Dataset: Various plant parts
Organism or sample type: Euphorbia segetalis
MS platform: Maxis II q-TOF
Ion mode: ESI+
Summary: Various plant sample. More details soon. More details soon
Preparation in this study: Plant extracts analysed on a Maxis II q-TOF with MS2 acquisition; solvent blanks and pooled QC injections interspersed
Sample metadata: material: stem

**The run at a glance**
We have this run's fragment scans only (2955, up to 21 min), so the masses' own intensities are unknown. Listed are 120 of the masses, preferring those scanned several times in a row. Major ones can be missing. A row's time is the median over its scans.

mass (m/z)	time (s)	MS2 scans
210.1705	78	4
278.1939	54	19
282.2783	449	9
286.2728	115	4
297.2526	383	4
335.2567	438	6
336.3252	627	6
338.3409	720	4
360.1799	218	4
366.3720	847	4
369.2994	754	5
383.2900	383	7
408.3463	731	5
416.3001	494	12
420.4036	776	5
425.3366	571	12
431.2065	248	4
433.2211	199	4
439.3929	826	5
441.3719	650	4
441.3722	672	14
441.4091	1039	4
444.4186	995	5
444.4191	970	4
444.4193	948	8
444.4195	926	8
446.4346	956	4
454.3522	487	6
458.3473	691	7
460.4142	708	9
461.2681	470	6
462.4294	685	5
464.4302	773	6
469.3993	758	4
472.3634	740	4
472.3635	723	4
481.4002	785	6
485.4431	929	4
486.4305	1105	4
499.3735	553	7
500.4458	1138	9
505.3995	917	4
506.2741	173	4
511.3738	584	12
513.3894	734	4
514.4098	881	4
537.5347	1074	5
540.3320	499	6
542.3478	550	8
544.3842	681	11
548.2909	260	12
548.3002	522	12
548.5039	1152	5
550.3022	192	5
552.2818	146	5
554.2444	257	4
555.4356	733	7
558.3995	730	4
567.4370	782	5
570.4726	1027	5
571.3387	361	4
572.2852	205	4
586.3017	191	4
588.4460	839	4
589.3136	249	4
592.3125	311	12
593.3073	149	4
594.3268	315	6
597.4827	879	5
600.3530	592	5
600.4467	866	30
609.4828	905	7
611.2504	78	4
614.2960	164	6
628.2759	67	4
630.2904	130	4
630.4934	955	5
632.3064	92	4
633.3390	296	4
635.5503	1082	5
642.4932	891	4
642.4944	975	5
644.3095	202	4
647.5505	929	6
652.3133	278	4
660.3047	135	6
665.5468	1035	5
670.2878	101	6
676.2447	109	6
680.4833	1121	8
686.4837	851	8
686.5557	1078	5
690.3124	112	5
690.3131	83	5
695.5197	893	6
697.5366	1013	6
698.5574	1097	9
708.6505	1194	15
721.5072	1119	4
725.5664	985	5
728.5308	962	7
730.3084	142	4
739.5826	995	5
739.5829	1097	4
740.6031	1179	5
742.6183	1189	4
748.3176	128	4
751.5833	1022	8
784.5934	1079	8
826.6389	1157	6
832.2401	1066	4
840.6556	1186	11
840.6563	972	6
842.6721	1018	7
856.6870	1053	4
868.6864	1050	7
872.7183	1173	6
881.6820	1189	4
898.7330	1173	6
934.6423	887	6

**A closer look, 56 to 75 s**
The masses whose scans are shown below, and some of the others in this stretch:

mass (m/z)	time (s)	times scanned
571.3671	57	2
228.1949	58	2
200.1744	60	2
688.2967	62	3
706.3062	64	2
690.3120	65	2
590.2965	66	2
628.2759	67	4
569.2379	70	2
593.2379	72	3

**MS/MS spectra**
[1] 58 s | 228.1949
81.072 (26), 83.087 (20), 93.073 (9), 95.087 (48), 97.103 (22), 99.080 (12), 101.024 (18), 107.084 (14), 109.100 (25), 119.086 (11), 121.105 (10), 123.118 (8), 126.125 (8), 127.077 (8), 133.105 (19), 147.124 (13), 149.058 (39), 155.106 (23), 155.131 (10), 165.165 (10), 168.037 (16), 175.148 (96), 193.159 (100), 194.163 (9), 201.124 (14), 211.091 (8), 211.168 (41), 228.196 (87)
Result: [M+H]+ of C13H25NO2, probably 1-(heptan-2-ylamino)cyclopentane-1-carboxylic acid, CCCCCC(C)NC1(C(=O)O)CCCC1. Confidence 0.80.
Peak formulas, by exact mass: 83.087 C6H11+; 95.087 C7H11+; 99.080 C6H11O+; 107.084 C8H11+; 109.100 C8H13+; 119.086 C9H11+; 123.118 C9H15+; 155.106 C9H15O2+; 165.165 C12H21+; 175.148 C13H19+; 193.159 C13H21O+; 211.168 C13H23O2+; 228.196 precursor
Candidates for C13H25NO2 [M+H]+, with the chance of each: 1-(heptan-2-ylamino)cyclopentane-1-carboxylic acid, CCCCCC(C)NC1(C(=O)O)CCCC1 0.80; something else 0.20

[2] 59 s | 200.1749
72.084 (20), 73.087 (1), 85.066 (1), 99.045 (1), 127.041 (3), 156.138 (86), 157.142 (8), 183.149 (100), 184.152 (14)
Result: Ion formula C10H22N3O+; adduct and structure open. Confidence 1.00.
Peak formulas, by exact mass: 156.138 C9H18NO+; 183.149 C10H19N2O+
Candidates for C10H18N2O [M+NH4]+, with the chance of each: N-(1-cyano-2-methylpropyl)-2,2-dimethylpropanamide, CC(C)C(C#N)NC(=O)C(C)(C)C 0.16; N-(2-cyanobutan-2-yl)-2,2-dimethylpropanamide, CCC(C)(C#N)NC(=O)C(C)(C)C 0.10; N-(1-cyanobutyl)-2,2-dimethylpropanamide, CCCC(C#N)NC(=O)C(C)(C)C 0.06; N-(1-cyano-2-methylpropyl)-3-methylbutanamide, CC(C)CC(=O)NC(C#N)C(C)C 0.05; something else 0.63

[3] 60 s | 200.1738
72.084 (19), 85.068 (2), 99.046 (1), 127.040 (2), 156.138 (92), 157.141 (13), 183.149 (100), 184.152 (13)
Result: Ion formula C10H22N3O+; adduct and structure open. Confidence 1.00.
Peak formulas, by exact mass: 156.138 C9H18NO+; 183.149 C10H19N2O+
Candidates for C10H18N2O [M+NH4]+, with the chance of each: N-(1-cyano-2-methylpropyl)-2,2-dimethylpropanamide, CC(C)C(C#N)NC(=O)C(C)(C)C 0.16; N-(2-cyanobutan-2-yl)-2,2-dimethylpropanamide, CCC(C)(C#N)NC(=O)C(C)(C)C 0.10; N-(1-cyanobutyl)-2,2-dimethylpropanamide, CCCC(C#N)NC(=O)C(C)(C)C 0.06; N-(1-cyano-2-methylpropyl)-3-methylbutanamide, CC(C)CC(=O)NC(C#N)C(C)C 0.05; something else 0.63

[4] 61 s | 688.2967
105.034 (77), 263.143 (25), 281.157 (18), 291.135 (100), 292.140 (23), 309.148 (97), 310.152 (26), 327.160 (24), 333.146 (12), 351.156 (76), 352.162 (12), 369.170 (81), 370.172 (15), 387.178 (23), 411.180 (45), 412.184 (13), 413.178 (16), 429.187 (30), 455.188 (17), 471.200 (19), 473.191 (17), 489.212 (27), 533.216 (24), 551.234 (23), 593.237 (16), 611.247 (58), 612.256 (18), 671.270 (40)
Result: Ion formula C35H46NO13+; adduct and structure open. Confidence 1.00.
Peak formulas, by exact mass: 105.034 C7H5O+; 263.143 C19H19O+; 281.157 C12H25O7+; 291.135 C20H19O2+; 309.148 C20H21O3+; 327.160 C20H23O4+; 333.146 C22H21O3+; 351.156 C22H23O4+; 369.170 C22H25O5+; 387.178 C22H27O6+; 411.180 C24H27O6+; 413.178 C20H29O9+; 429.187 C24H29O7+; 455.188 C22H31O10+; 471.200 C26H31O8+; 489.212 C26H33O9+; 533.216 C24H37O13+; 593.237 C33H37O10+; 611.247 C33H39O11+; 671.270 C35H43O13+

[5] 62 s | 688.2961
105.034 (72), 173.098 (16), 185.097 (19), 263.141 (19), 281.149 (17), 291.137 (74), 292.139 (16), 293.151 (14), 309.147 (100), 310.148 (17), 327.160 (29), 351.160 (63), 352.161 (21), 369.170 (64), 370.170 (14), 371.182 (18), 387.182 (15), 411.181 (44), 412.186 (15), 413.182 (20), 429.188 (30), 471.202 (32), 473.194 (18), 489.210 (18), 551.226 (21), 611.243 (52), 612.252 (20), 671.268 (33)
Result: Ion C35H46NO13+, likely [M+NH4]+ of C35H42O13; structure open. Confidence 0.99.
Peak formulas, by exact mass: 105.034 C7H5O+; 173.098 C12H13O+; 185.097 C13H13O+; 263.141 C19H19O+; 291.137 C20H19O2+; 293.151 C20H21O2+; 309.147 C20H21O3+; 327.160 C20H23O4+; 351.160 C22H23O4+; 369.170 C22H25O5+; 413.182 C20H29O9+; 429.188 C24H29O7+; 489.210 C26H33O9+; 551.226 C31H35O9+; 611.243 C33H39O11+; 671.268 C35H43O13+

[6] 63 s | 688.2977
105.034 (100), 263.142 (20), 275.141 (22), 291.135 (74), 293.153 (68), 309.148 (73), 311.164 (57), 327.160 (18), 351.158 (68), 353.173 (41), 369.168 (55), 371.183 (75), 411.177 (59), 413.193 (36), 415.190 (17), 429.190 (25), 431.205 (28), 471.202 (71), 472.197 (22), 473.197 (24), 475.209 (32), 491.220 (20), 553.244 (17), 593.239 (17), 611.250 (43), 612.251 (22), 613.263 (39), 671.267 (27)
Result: Ion formula C35H46NO13+; adduct and structure open. Confidence 1.00.
Peak formulas, by exact mass: 105.034 C7H5O+; 263.142 C19H19O+; 275.141 C20H19O+; 291.135 C20H19O2+; 293.153 C20H21O2+; 309.148 C20H21O3+; 311.164 C20H23O3+; 327.160 C20H23O4+; 351.158 C22H23O4+; 353.173 C22H25O4+; 369.168 C22H25O5+; 411.177 C24H27O6+; 413.193 C24H29O6+; 415.190 C27H27O4+; 429.190 C24H29O7+; 431.205 C24H31O7+; 473.197 C22H33O11+; 475.209 C29H31O6+; 491.220 C33H31O4+; 553.244 C31H37O9+; 593.239 C33H37O10+; 611.250 C33H39O11+; 613.263 C33H41O11+; 671.267 C35H43O13+

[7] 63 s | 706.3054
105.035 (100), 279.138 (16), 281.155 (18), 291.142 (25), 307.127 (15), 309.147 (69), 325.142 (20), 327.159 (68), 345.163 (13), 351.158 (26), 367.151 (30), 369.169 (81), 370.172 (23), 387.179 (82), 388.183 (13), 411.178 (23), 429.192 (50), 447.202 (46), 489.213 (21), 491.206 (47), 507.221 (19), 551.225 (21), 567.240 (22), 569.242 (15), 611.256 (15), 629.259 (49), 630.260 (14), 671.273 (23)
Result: Ion formula C35H48NO14+; adduct and structure open. Confidence 1.00.
Peak formulas, by exact mass: 105.035 C7H5O+; 279.138 C19H19O2+; 281.155 C19H21O2+; 291.142 C13H23O7+; 309.147 C20H21O3+; 325.142 C20H21O4+; 327.159 C20H23O4+; 345.163 C27H21+; 351.158 C22H23O4+; 369.169 C22H25O5+; 387.179 C22H27O6+; 411.178 C24H27O6+; 507.221 C26H35O10+; 567.240 C28H39O12+; 569.242 C31H37O10+; 629.259 C33H41O12+; 671.273 C35H43O13+

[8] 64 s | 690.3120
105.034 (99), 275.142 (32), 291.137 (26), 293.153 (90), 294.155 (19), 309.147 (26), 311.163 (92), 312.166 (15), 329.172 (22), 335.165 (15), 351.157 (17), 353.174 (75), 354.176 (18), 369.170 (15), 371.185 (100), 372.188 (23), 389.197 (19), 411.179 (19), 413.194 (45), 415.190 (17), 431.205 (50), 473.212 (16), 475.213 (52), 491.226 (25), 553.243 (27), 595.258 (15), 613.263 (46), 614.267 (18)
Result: Ion C35H48NO13+, likely [M+NH4]+ of C35H44O13; structure open. Confidence 0.98.
Peak formulas, by exact mass: 105.034 C7H5O+; 275.142 C20H19O+; 291.137 C20H19O2+; 293.153 C20H21O2+; 309.147 C20H21O3+; 311.163 C20H23O3+; 329.172 C20H25O4+; 335.165 C22H23O3+; 351.157 C22H23O4+; 353.174 C22H25O4+; 369.170 C22H25O5+; 371.185 C22H27O5+; 411.179 C24H27O6+; 413.194 C24H29O6+; 431.205 C24H31O7+; 473.212 C26H33O8+; 475.213 C22H35O11+; 491.226 C26H35O9+; 553.243 C31H37O9+; 595.258 C33H39O10+; 613.263 C33H41O11+

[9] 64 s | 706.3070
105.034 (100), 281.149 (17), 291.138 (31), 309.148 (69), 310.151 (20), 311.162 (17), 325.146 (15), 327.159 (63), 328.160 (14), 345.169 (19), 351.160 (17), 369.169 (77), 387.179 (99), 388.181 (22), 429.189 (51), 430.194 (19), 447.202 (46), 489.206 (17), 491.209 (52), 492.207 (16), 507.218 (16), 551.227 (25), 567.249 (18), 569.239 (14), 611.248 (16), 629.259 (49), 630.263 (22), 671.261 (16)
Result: Ion formula C35H48NO14+; adduct and structure open. Confidence 1.00.
Peak formulas, by exact mass: 105.034 C7H5O+; 291.138 C20H19O2+; 309.148 C20H21O3+; 311.162 C20H23O3+; 327.159 C20H23O4+; 345.169 C20H25O5+; 351.160 C22H23O4+; 369.169 C22H25O5+; 387.179 C22H27O6+; 429.189 C24H29O7+; 491.209 C22H35O12+; 492.207 C21H34NO12+; 507.218 C26H35O10+; 551.227 C24H39O14+; 569.239 C31H37O10+; 611.248 C33H39O11+; 629.259 C33H41O12+; 671.261 C35H43O13+

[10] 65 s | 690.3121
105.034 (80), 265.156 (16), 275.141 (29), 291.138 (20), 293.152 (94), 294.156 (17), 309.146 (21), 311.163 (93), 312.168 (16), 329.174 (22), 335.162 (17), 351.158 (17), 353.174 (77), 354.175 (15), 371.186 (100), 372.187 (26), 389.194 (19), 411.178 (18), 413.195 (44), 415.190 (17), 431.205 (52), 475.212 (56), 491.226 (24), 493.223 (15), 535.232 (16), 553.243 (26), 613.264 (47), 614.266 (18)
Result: Ion C35H48NO13+, likely [M+NH4]+ of C35H44O13; structure open. Confidence 0.98.
Peak formulas, by exact mass: 105.034 C7H5O+; 265.156 C19H21O+; 275.141 C20H19O+; 291.138 C20H19O2+; 293.152 C20H21O2+; 309.146 C20H21O3+; 311.163 C20H23O3+; 329.174 C20H25O4+; 335.162 C22H23O3+; 351.158 C22H23O4+; 353.174 C22H25O4+; 371.186 C22H27O5+; 389.194 C22H29O6+; 411.178 C24H27O6+; 413.195 C24H29O6+; 431.205 C24H31O7+; 475.212 C22H35O11+; 491.226 C26H35O9+; 535.232 C24H39O13+; 553.243 C31H37O9+; 613.264 C33H41O11+

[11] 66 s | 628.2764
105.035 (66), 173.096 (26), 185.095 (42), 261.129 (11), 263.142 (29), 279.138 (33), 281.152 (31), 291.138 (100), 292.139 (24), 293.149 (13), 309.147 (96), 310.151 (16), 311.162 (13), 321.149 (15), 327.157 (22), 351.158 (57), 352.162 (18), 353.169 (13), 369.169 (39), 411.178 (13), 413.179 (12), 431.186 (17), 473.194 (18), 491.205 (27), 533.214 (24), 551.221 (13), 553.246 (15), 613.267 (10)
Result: Ion C33H42NO11+, likely [M+NH4]+ of C33H38O11; structure open. Confidence 0.99.
Peak formulas, by exact mass: 105.035 C7H5O+; 173.096 C12H13O+; 185.095 C13H13O+; 261.129 C19H17O+; 263.142 C19H19O+; 279.138 C19H19O2+; 281.152 C19H21O2+; 291.138 C20H19O2+; 309.147 C20H21O3+; 311.162 C20H23O3+; 321.149 C21H21O3+; 327.157 C20H23O4+; 351.158 C22H23O4+; 369.169 C22H25O5+; 411.178 C24H27O6+; 413.179 C20H29O9+; 491.205 C29H31O7+; 533.214 C31H33O8+; 551.221 C31H35O9+; 553.246 C31H37O9+

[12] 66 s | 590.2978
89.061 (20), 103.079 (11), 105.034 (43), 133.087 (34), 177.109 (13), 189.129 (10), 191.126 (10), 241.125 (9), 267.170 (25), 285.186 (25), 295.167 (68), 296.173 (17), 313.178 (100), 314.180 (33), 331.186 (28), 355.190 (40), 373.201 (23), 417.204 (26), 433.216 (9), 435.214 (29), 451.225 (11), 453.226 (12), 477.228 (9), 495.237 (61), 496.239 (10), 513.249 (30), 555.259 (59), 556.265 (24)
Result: Ion formula C31H44NO10+; adduct and structure open. Confidence 1.00.
Peak formulas, by exact mass: 89.061 C4H9O2+; 105.034 C7H5O+; 133.087 C6H13O3+; 189.129 C13H17O+; 191.126 C9H19O4+; 241.125 C9H21O7+; 285.186 C19H25O2+; 295.167 C20H23O2+; 313.178 C20H25O3+; 331.186 C20H27O4+; 355.190 C22H27O4+; 373.201 C22H29O5+; 453.226 C27H33O6+; 477.228 C29H33O6+; 495.237 C29H35O7+; 513.249 C29H37O8+; 555.259 C31H39O9+

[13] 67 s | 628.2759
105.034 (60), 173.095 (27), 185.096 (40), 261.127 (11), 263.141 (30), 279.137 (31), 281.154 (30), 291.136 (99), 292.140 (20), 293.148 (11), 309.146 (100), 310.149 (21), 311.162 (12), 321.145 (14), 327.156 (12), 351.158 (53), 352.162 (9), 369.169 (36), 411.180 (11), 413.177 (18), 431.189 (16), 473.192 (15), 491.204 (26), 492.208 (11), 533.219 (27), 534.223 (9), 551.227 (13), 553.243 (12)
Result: Ion C33H42NO11+, likely [M+NH4]+ of C33H38O11; structure open. Confidence 0.99.
Peak formulas, by exact mass: 105.034 C7H5O+; 173.095 C12H13O+; 185.096 C13H13O+; 261.127 C19H17O+; 263.141 C19H19O+; 279.137 C19H19O2+; 281.154 C19H21O2+; 291.136 C20H19O2+; 309.146 C20H21O3+; 311.162 C20H23O3+; 321.145 C21H21O3+; 327.156 C20H23O4+; 351.158 C22H23O4+; 369.169 C22H25O5+; 411.180 C24H27O6+; 413.177 C20H29O9+; 491.204 C29H31O7+; 533.219 C31H33O8+; 551.227 C31H35O9+; 553.243 C31H37O9+

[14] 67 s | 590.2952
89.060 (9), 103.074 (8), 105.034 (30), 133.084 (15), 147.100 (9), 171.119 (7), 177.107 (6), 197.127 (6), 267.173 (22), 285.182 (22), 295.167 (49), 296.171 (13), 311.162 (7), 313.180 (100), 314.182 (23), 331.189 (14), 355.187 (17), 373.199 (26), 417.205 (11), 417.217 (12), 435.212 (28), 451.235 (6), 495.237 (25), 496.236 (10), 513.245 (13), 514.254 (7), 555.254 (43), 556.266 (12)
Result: Ion formula C31H44NO10+; adduct and structure open. Confidence 1.00. Likely class: Prenol lipids.
Peak formulas, by exact mass: 89.060 C4H9O2+; 103.074 C5H11O2+; 105.034 C7H5O+; 147.100 C7H15O3+; 267.173 C19H23O+; 285.182 C19H25O2+; 295.167 C20H23O2+; 311.162 C20H23O3+; 313.180 C20H25O3+; 331.189 C20H27O4+; 355.187 C22H27O4+; 373.199 C22H29O5+; 451.235 C24H35O8+; 495.237 C29H35O7+; 496.236 C28H34NO7+; 513.245 C29H37O8+; 555.254 C31H39O9+

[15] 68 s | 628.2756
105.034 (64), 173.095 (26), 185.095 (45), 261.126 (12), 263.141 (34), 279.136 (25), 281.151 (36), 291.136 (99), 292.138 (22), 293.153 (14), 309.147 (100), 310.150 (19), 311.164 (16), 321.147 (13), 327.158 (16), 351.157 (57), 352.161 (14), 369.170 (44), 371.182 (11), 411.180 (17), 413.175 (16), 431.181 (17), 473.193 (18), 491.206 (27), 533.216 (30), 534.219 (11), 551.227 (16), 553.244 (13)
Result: Ion C33H42NO11+, likely [M+NH4]+ of C33H38O11; structure open. Confidence 0.99.
Peak formulas, by exact mass: 105.034 C7H5O+; 173.095 C12H13O+; 185.095 C13H13O+; 261.126 C19H17O+; 263.141 C19H19O+; 279.136 C19H19O2+; 281.151 C19H21O2+; 291.136 C20H19O2+; 293.153 C20H21O2+; 309.147 C20H21O3+; 311.164 C20H23O3+; 321.147 C21H21O3+; 327.158 C20H23O4+; 351.157 C22H23O4+; 369.170 C22H25O5+; 371.182 C22H27O5+; 411.180 C24H27O6+; 431.181 C27H27O5+; 491.206 C29H31O7+; 533.216 C31H33O8+; 551.227 C31H35O9+; 553.244 C31H37O9+

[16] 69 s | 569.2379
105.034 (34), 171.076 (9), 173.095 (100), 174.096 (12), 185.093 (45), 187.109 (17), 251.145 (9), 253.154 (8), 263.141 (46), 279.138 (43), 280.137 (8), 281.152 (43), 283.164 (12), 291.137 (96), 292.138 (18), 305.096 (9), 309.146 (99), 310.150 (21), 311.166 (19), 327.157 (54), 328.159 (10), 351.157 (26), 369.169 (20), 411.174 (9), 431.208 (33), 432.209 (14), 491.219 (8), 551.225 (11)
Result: Ion formula C31H37O10+; adduct and structure open. Confidence 0.94.
Peak formulas, by exact mass: 105.034 C7H5O+; 173.095 C12H13O+; 251.145 C18H19O+; 263.141 C19H19O+; 279.138 C19H19O2+; 281.152 C19H21O2+; 291.137 C20H19O2+; 305.096 C23H13O+; 309.146 C20H21O3+; 311.166 C20H23O3+; 327.157 C20H23O4+; 351.157 C22H23O4+; 369.169 C22H25O5+; 431.208 C24H31O7+; 551.225 C31H35O9+
Candidates for C31H36O10 [M+H]+, with the chance of each: CC(=O)OC1C(=O)C2(C)C=CC3OCC3(OC(C)=O)C2C(OC(=O)c2ccccc2)C2(O)CC(O)C(C)=C1C2(C)C 0.10; staminol D, C=CC1C(OC(=O)c2ccccc2)C2C3(C)C=C(OC(C)=O)C(=O)C(C)(C)C3CC(OC(C)=O)C2(O)C(=O)C1(C)O 0.04; something else 0.86

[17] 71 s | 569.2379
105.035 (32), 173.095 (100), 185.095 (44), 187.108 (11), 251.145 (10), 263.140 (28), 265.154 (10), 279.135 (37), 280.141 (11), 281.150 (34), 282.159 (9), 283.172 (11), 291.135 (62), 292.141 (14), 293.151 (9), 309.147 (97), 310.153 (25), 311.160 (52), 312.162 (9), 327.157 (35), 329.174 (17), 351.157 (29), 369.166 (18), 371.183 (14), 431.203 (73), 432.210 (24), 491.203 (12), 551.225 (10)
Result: Ion formula C31H37O10+; adduct and structure open. Confidence 0.94.
Peak formulas, by exact mass: 105.035 C7H5O+; 173.095 C12H13O+; 185.095 C13H13O+; 251.145 C18H19O+; 263.140 C19H19O+; 279.135 C19H19O2+; 281.150 C19H21O2+; 291.135 C20H19O2+; 293.151 C20H21O2+; 309.147 C20H21O3+; 311.160 C20H23O3+; 327.157 C20H23O4+; 329.174 C20H25O4+; 351.157 C22H23O4+; 369.166 C22H25O5+; 431.203 C24H31O7+; 491.203 C29H31O7+; 551.225 C31H35O9+
Candidates for C31H36O10 [M+H]+, with the chance of each: CC(=O)OC1C(=O)C2(C)C=CC3OCC3(OC(C)=O)C2C(OC(=O)c2ccccc2)C2(O)CC(O)C(C)=C1C2(C)C 0.10; staminol D, C=CC1C(OC(=O)c2ccccc2)C2C3(C)C=C(OC(C)=O)C(=O)C(C)(C)C3CC(OC(C)=O)C2(O)C(=O)C1(C)O 0.04; something else 0.86

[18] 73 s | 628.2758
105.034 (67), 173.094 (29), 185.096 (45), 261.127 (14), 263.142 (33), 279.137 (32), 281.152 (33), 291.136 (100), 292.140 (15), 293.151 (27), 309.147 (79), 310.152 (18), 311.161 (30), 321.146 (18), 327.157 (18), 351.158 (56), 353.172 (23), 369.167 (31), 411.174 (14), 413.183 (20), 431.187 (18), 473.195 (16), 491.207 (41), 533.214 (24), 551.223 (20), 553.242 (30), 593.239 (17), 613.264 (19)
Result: Ion C33H42NO11+, likely [M+NH4]+ of C33H38O11; structure open. Confidence 0.99.
Peak formulas, by exact mass: 105.034 C7H5O+; 173.094 C12H13O+; 185.096 C13H13O+; 261.127 C19H17O+; 263.142 C19H19O+; 279.137 C19H19O2+; 281.152 C19H21O2+; 291.136 C20H19O2+; 293.151 C20H21O2+; 309.147 C20H21O3+; 311.161 C20H23O3+; 321.146 C21H21O3+; 327.157 C20H23O4+; 351.158 C22H23O4+; 353.172 C22H25O4+; 369.167 C22H25O5+; 473.195 C22H33O11+; 491.207 C29H31O7+; 533.214 C31H33O8+; 551.223 C31H35O9+; 553.242 C31H37O9+; 593.239 C33H37O10+

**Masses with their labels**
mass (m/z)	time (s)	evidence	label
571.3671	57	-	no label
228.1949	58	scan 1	likely 1-(heptan-2-ylamino)cyclopentane-1-carboxylic acid, C13H25NO2 [M+H]+
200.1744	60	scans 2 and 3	C10H22N3O+
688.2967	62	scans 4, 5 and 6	probably C35H42O13 [M+NH4]+
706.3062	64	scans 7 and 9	C35H48NO14+
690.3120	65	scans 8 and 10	probably C35H44O13 [M+NH4]+
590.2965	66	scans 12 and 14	C31H44NO10+
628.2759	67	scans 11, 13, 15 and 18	probably C33H38O11 [M+NH4]+
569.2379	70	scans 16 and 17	C31H37O10+
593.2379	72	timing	probably [M+H-H2O]+ of the molecule that gives 628.2759 (C33H38O11)

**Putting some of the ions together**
- At 67 s, 2 masses probably come from one molecule, C33H38O11: 628.2759 [M+NH4]+ and 593.2379 [M+H-H2O]+.